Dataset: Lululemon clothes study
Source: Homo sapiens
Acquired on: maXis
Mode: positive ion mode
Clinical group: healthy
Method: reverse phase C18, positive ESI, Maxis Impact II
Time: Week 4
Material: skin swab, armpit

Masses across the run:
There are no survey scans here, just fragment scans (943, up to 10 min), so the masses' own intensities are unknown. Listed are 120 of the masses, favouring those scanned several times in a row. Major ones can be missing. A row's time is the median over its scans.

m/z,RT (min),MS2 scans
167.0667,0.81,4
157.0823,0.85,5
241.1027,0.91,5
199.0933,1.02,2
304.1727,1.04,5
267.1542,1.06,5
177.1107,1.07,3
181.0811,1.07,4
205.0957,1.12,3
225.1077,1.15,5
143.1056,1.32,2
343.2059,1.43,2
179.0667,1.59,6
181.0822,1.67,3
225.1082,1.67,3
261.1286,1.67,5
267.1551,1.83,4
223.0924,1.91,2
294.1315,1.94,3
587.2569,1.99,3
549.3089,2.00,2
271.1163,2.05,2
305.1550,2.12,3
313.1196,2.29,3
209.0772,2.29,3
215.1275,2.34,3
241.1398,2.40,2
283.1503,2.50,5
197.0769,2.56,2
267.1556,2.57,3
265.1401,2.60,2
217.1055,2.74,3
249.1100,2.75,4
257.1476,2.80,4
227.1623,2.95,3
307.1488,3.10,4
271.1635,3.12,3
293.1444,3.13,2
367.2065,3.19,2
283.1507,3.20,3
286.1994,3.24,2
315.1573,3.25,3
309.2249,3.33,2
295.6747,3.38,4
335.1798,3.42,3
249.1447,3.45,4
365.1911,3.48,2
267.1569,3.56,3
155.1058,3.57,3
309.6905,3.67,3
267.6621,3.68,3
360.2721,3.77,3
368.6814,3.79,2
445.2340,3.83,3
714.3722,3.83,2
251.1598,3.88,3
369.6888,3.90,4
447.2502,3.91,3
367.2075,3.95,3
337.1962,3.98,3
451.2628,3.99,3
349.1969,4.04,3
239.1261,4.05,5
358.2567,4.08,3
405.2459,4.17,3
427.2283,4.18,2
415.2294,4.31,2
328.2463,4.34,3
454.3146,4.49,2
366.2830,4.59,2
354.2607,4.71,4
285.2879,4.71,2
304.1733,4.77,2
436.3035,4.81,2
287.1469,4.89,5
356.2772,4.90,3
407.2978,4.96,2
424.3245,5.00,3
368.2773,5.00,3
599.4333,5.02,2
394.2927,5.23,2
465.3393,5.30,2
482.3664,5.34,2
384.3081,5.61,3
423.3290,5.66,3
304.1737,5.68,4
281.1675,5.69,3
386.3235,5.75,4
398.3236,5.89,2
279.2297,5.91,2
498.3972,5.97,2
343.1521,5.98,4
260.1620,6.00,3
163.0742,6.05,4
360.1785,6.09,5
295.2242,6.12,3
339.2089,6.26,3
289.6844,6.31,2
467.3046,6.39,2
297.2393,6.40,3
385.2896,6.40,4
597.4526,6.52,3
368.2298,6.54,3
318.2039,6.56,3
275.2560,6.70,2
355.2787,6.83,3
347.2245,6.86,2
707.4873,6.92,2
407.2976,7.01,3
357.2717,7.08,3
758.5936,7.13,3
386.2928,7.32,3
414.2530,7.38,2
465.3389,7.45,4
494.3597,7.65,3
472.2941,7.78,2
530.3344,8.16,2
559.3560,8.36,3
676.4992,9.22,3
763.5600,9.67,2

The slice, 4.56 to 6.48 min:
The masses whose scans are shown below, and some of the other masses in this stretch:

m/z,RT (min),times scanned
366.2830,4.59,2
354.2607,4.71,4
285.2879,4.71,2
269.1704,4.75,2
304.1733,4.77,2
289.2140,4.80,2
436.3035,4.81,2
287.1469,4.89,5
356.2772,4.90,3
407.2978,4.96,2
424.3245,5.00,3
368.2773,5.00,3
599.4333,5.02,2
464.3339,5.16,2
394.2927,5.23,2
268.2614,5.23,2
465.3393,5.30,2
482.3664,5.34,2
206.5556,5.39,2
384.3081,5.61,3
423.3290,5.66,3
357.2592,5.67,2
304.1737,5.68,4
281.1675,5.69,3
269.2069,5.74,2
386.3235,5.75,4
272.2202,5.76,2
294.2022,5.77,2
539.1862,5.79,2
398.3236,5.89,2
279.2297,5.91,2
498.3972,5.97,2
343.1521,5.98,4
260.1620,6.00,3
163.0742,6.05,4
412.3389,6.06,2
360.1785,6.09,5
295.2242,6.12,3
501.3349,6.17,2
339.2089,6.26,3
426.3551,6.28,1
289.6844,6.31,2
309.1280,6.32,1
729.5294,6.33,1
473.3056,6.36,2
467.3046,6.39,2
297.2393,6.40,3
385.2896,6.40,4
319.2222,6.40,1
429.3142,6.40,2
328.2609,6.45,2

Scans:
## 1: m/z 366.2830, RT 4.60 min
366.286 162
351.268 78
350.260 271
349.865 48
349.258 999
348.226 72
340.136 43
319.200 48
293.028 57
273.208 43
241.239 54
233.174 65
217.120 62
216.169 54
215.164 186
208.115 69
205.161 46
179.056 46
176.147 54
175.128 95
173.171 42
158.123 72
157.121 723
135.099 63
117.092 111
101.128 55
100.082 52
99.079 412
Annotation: Losses from the precursor: NH3 to 349.258. Candidate ion formulas, none certain: C18H40NO6+ 0.58. The first would be C18H36O6 as [M+NH4]+. If C18H40NO6+: peaks explained: 349.258 C18H37O6+, 273.208 C15H29O4+, 233.174 C12H25O4+, 179.056 C6H11O6+, 157.121 C9H17O2+, 117.092 C6H13O2+, 99.079 C6H11O+. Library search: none.

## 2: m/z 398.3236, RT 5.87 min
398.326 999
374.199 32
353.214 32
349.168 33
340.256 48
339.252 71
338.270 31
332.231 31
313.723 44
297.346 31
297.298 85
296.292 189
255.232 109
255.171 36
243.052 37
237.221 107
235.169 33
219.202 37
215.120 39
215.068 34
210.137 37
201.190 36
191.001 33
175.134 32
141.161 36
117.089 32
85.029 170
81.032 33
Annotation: Tentative composition C23H44NO4+. A better scan would help confirm this.

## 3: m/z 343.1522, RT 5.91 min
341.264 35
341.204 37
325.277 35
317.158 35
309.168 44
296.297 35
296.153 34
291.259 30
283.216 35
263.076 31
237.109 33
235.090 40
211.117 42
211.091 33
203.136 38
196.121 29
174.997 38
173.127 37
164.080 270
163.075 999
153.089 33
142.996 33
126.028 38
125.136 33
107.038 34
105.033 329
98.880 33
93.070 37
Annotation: Tentatively Di(propylene glycol) dibenzoate, CC(COCC(C)OC(=O)c1ccccc1)OC(=O)c1ccccc1 (C20H22O5, [M+H]+). A better scan would help confirm this. Estimated probability 0.59.
Candidates for C20H22O5 [M+H]+, with the chance of each: Di(propylene glycol) dibenzoate, CC(COCC(C)OC(=O)c1ccccc1)OC(=O)c1ccccc1 59% | 2-(2-benzoyloxypropoxy)propyl benzoate, CC(COC(=O)c1ccccc1)OCC(C)OC(=O)c1ccccc1 8% | 3-(3-benzoyloxypropoxy)propyl benzoate, O=C(OCCCOCCCOC(=O)c1ccccc1)c1ccccc1 4% | something else 29%
Peak formulas, by exact mass: 163.075: C10H11O2+ | 105.033: C7H5O+

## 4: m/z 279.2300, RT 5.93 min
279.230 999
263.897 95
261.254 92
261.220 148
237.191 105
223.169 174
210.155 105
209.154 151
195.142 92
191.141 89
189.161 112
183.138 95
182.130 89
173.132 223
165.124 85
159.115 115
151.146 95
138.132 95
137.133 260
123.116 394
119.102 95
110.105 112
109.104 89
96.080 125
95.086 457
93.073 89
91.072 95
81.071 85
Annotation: Ion formula C18H31O2+; adduct and structure open.

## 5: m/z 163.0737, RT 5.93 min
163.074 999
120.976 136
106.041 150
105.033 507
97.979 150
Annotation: Tentative composition C10H11O2+. Estimated probability 0.64.
Candidates for C10H10O2 [M+H]+, with the chance of each: Benzoylacetone, CC(=O)CC(=O)c1ccccc1 32% | something else 68%
Peak formulas, by exact mass: 163.074: C10H11O2+ precursor | 105.033: C7H5O+ (loss of C3H6O)

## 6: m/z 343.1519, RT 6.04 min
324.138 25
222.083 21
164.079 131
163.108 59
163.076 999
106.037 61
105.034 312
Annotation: Tentatively Di(propylene glycol) dibenzoate, CC(COCC(C)OC(=O)c1ccccc1)OC(=O)c1ccccc1 (C20H22O5, [M+H]+). A better scan would help confirm this. Estimated probability 0.50.
Candidates for C20H22O5 [M+H]+, with the chance of each: Di(propylene glycol) dibenzoate, CC(COCC(C)OC(=O)c1ccccc1)OC(=O)c1ccccc1 50% | 2-(2-benzoyloxypropoxy)propyl benzoate, CC(COC(=O)c1ccccc1)OCC(C)OC(=O)c1ccccc1 8% | 3-(3-benzoyloxypropoxy)propyl benzoate, O=C(OCCCOCCCOC(=O)c1ccccc1)c1ccccc1 6% | 3-(2-benzoyloxypropoxy)propyl benzoate, CC(COCCCOC(=O)c1ccccc1)OC(=O)c1ccccc1 3% | something else 33%
Peak formulas, by exact mass: 163.076: C10H11O2+ | 105.034: C7H5O+

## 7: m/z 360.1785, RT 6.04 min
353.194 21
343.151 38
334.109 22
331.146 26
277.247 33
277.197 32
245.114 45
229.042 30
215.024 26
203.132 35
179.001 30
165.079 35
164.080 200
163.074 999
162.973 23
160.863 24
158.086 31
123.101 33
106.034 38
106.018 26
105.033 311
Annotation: Ion formula C20H26NO5+; adduct and structure open. A better scan would help confirm this. Estimated probability 0.95.
Peak formulas, by exact mass: 163.074: C10H11O2+ | 105.033: C7H5O+

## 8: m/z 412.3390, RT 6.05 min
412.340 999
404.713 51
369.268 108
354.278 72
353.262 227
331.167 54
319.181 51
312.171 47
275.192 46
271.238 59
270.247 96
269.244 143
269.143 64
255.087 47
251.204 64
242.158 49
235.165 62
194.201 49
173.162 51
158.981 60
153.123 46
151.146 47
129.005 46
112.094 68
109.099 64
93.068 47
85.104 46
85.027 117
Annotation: Tentative composition C24H46NO4+. A better scan would help confirm this.

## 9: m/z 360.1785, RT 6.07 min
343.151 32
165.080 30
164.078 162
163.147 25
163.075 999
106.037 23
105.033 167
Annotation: Tentatively Di(propylene glycol) dibenzoate, CC(COCC(C)OC(=O)c1ccccc1)OC(=O)c1ccccc1 (C20H22O5, [M+NH4]+). Estimated probability 0.61. Likely class: Benzene and substituted derivatives.
Candidates for C20H22O5 [M+NH4]+, with the chance of each: Di(propylene glycol) dibenzoate, CC(COCC(C)OC(=O)c1ccccc1)OC(=O)c1ccccc1 61% | 2-(2-benzoyloxypropoxy)propyl benzoate, CC(COC(=O)c1ccccc1)OCC(C)OC(=O)c1ccccc1 14% | 2-(1-benzoyloxypropan-2-yloxy)propyl benzoate, CC(COC(=O)c1ccccc1)OC(C)COC(=O)c1ccccc1 6% | 3-(3-benzoyloxypropoxy)propyl benzoate, O=C(OCCCOCCCOC(=O)c1ccccc1)c1ccccc1 4% | something else 15%
Peak formulas, by exact mass: 163.075: C10H11O2+ | 105.033: C7H5O+

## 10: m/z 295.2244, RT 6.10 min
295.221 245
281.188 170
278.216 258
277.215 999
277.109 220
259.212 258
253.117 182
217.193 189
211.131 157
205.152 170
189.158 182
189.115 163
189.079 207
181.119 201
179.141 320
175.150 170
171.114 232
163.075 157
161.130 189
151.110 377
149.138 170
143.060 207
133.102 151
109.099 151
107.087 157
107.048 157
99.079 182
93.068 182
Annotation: Tentative composition C18H31O3+. Much of the strong signal is not assigned to this ion.

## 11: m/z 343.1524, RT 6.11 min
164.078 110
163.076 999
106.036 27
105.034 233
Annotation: Tentatively Di(propylene glycol) dibenzoate, CC(COCC(C)OC(=O)c1ccccc1)OC(=O)c1ccccc1 (C20H22O5, [M+H]+). Estimated probability 0.61. Likely class: Benzene and substituted derivatives.
Candidates for C20H22O5 [M+H]+, with the chance of each: Di(propylene glycol) dibenzoate, CC(COCC(C)OC(=O)c1ccccc1)OC(=O)c1ccccc1 61% | 2-(2-benzoyloxypropoxy)propyl benzoate, CC(COC(=O)c1ccccc1)OCC(C)OC(=O)c1ccccc1 11% | 3-(3-benzoyloxypropoxy)propyl benzoate, O=C(OCCCOCCCOC(=O)c1ccccc1)c1ccccc1 10% | 2-(1-benzoyloxypropan-2-yloxy)propyl benzoate, CC(COC(=O)c1ccccc1)OC(C)COC(=O)c1ccccc1 9% | something else 9%
Peak formulas, by exact mass: 163.076: C10H11O2+ | 105.034: C7H5O+

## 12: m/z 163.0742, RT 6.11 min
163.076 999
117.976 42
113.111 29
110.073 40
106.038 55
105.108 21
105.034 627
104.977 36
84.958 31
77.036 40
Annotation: C10H11O2+; most likely C10H10O2 as [M+H]+. No structure assigned. A better scan would help confirm this. Estimated probability 0.77.
Candidates for C10H10O2 [M+H]+, with the chance of each: Allyl benzoate, C=CCOC(=O)c1ccccc1 31% | Benzoylacetone, CC(=O)CC(=O)c1ccccc1 7% | cyclopropyl benzoate, O=C(OC1CC1)c1ccccc1 5% | something else 57%
Peak formulas, by exact mass: 163.076: C10H11O2+ precursor | 105.034: C7H5O+ (loss of C3H6O)

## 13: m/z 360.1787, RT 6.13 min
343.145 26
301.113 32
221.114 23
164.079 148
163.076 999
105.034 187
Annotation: Tentatively Di(propylene glycol) dibenzoate, CC(COCC(C)OC(=O)c1ccccc1)OC(=O)c1ccccc1 (C20H22O5, [M+NH4]+). Estimated probability 0.62. Likely class: Benzene and substituted derivatives.
Candidates for C20H22O5 [M+NH4]+, with the chance of each: Di(propylene glycol) dibenzoate, CC(COCC(C)OC(=O)c1ccccc1)OC(=O)c1ccccc1 62% | 2-(2-benzoyloxypropoxy)propyl benzoate, CC(COC(=O)c1ccccc1)OCC(C)OC(=O)c1ccccc1 14% | 2-(1-benzoyloxypropan-2-yloxy)propyl benzoate, CC(COC(=O)c1ccccc1)OC(C)COC(=O)c1ccccc1 6% | 3-(3-benzoyloxypropoxy)propyl benzoate, O=C(OCCCOCCCOC(=O)c1ccccc1)c1ccccc1 4% | something else 14%
Peak formulas, by exact mass: 163.076: C10H11O2+ | 105.034: C7H5O+

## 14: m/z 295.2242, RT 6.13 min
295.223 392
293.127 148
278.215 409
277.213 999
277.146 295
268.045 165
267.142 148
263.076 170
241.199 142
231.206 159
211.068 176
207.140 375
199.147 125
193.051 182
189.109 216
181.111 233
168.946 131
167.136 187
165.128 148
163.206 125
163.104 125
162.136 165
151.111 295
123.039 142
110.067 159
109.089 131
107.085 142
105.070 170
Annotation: Ion formula C18H31O3+; adduct and structure open. A better scan would help confirm this. Much of the strong signal is not assigned to this ion.

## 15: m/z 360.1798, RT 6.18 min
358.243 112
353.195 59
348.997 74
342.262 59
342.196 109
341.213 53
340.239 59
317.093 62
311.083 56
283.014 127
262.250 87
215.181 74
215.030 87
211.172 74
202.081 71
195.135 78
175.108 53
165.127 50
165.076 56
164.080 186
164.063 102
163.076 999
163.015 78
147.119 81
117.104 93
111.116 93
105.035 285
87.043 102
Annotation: Ion formula C20H26NO5+; adduct and structure open. A better scan would help confirm this. Estimated probability 0.91.
Peak formulas, by exact mass: 215.181: C16H23+ | 165.127: C11H17O+ | 165.076: C6H13O5+ | 163.076: C10H11O2+ | 147.119: C11H15+ | 111.116: C8H15+ | 105.035: C7H5O+ | 87.043: C4H7O2+

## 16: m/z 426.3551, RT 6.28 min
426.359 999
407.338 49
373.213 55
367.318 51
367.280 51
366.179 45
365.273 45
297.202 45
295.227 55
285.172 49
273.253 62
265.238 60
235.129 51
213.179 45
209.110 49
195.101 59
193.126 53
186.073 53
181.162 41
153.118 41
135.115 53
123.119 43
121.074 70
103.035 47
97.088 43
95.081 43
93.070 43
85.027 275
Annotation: Ion formula C25H48NO4+; adduct and structure open. A better scan would help confirm this.

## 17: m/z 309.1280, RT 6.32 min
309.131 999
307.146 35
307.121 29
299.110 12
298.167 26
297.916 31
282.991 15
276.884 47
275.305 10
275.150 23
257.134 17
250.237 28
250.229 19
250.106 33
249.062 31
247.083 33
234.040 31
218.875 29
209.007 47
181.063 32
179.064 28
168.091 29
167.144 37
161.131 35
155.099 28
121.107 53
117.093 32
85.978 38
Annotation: Tentative composition C14H22NaO6+. Another ion of the same compound would help confirm this.

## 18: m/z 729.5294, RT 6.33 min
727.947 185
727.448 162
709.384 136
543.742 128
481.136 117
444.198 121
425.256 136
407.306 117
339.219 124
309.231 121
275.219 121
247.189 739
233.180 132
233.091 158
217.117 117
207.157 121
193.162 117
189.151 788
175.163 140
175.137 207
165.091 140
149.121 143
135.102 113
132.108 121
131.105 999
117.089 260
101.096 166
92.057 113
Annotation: Ion formula C37H77O13+; adduct and structure open. A better scan would help confirm this.

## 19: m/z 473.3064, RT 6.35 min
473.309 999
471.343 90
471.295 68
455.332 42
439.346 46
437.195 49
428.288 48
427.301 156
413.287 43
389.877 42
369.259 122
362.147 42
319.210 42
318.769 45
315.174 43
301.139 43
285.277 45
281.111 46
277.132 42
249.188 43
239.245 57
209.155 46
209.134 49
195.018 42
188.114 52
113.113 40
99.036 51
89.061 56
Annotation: Losses from the precursor: CH3NO to 428.288, CH2O2 to 427.301, C2H4O2 to 413.287. Low-mass fragments fit 89.061 C4H9O2+. Formula: undetermined. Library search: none.

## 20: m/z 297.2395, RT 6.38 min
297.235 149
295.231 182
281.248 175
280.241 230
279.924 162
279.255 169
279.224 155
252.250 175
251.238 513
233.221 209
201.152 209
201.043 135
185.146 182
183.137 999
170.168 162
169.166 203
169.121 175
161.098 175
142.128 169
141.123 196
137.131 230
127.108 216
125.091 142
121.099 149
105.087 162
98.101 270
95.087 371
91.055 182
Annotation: Ion formula C18H33O3+; adduct and structure open. A better scan would help confirm this.

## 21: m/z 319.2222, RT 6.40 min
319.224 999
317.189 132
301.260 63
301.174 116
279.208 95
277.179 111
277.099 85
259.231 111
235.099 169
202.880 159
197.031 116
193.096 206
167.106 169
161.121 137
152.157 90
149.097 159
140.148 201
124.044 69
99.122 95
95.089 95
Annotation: Tentative composition C18H32NaO3+. Another ion of the same compound would help confirm this.

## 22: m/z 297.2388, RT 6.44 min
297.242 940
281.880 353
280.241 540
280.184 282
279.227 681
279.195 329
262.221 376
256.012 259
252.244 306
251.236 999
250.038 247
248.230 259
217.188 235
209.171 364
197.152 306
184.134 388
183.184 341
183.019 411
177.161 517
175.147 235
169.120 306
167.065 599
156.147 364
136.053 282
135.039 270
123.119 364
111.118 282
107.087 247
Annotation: Tentative composition C18H33O3+. A better scan would help confirm this. Much of the strong signal is not assigned to this ion.

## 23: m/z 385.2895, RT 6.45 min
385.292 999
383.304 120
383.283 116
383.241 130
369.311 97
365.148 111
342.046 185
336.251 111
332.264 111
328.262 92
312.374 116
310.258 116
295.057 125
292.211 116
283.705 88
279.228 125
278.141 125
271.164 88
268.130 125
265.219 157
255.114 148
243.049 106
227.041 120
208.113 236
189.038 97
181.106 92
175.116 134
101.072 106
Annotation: Losses from the precursor: C2H5NO2 to 310.258. Low-mass fragments fit 101.072 C4H9N2O+. Formula: undetermined. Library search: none.

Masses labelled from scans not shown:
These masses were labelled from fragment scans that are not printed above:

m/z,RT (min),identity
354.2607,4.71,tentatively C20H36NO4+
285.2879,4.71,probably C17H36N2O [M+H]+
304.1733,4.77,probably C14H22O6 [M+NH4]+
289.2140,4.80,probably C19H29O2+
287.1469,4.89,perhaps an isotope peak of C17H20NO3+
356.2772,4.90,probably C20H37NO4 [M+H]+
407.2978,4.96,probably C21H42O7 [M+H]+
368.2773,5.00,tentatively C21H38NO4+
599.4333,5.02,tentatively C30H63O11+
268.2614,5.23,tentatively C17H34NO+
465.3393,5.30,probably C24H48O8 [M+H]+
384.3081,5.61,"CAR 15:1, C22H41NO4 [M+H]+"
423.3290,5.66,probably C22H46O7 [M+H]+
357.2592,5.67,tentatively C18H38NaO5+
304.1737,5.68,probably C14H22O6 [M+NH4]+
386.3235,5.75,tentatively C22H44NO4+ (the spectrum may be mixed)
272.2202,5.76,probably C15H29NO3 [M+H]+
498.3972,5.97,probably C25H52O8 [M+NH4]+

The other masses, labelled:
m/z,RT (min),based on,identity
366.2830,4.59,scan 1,no label
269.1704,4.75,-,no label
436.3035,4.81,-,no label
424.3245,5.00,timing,probably [M+NH4]+ of the molecule that gives 407.2978 (C21H42O7)
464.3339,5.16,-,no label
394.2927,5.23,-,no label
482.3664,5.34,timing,probably [M+NH4]+ of the molecule that gives 465.3393 (C24H48O8)
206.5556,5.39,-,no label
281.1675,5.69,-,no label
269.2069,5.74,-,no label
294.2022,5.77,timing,probably [M+Na]+ of the molecule that gives 272.2202 (C15H29NO3)
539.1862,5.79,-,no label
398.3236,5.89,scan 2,tentatively C23H44NO4+
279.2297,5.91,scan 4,probably C18H31O2+
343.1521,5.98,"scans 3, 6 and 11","tentatively Di(propylene glycol) dibenzoate, C20H22O5 [M+H]+, usually a lab contaminant"
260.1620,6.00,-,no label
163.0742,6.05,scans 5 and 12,probably C10H10O2 [M+H]+
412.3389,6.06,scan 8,tentatively C24H46NO4+
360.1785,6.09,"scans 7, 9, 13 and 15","tentatively Di(propylene glycol) dibenzoate, C20H22O5 [M+NH4]+, usually a lab contaminant"
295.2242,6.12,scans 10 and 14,tentatively C18H31O3+ (the spectrum may be mixed)
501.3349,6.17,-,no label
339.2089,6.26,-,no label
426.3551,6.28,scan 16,probably C25H48NO4+
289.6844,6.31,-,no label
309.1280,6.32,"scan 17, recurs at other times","tentatively C14H22NaO6+ (perhaps background, or a peak's tail)"
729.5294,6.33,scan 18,probably C37H77O13+
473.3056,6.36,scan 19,no label
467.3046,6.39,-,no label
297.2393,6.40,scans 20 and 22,probably C18H33O3+
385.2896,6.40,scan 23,no label
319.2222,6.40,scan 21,tentatively C18H32NaO3+
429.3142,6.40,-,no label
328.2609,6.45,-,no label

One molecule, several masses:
- At 4.96 min, 2 masses probably come from one molecule, C21H42O7: 407.2978 [M+H]+ and 424.3245 [M+NH4]+.
- At 5.30 min, 2 masses probably come from one molecule, C24H48O8: 465.3393 [M+H]+ and 482.3664 [M+NH4]+.
- At 5.76 min, 2 masses probably come from one molecule, C15H29NO3: 272.2202 [M+H]+ and 294.2022 [M+Na]+.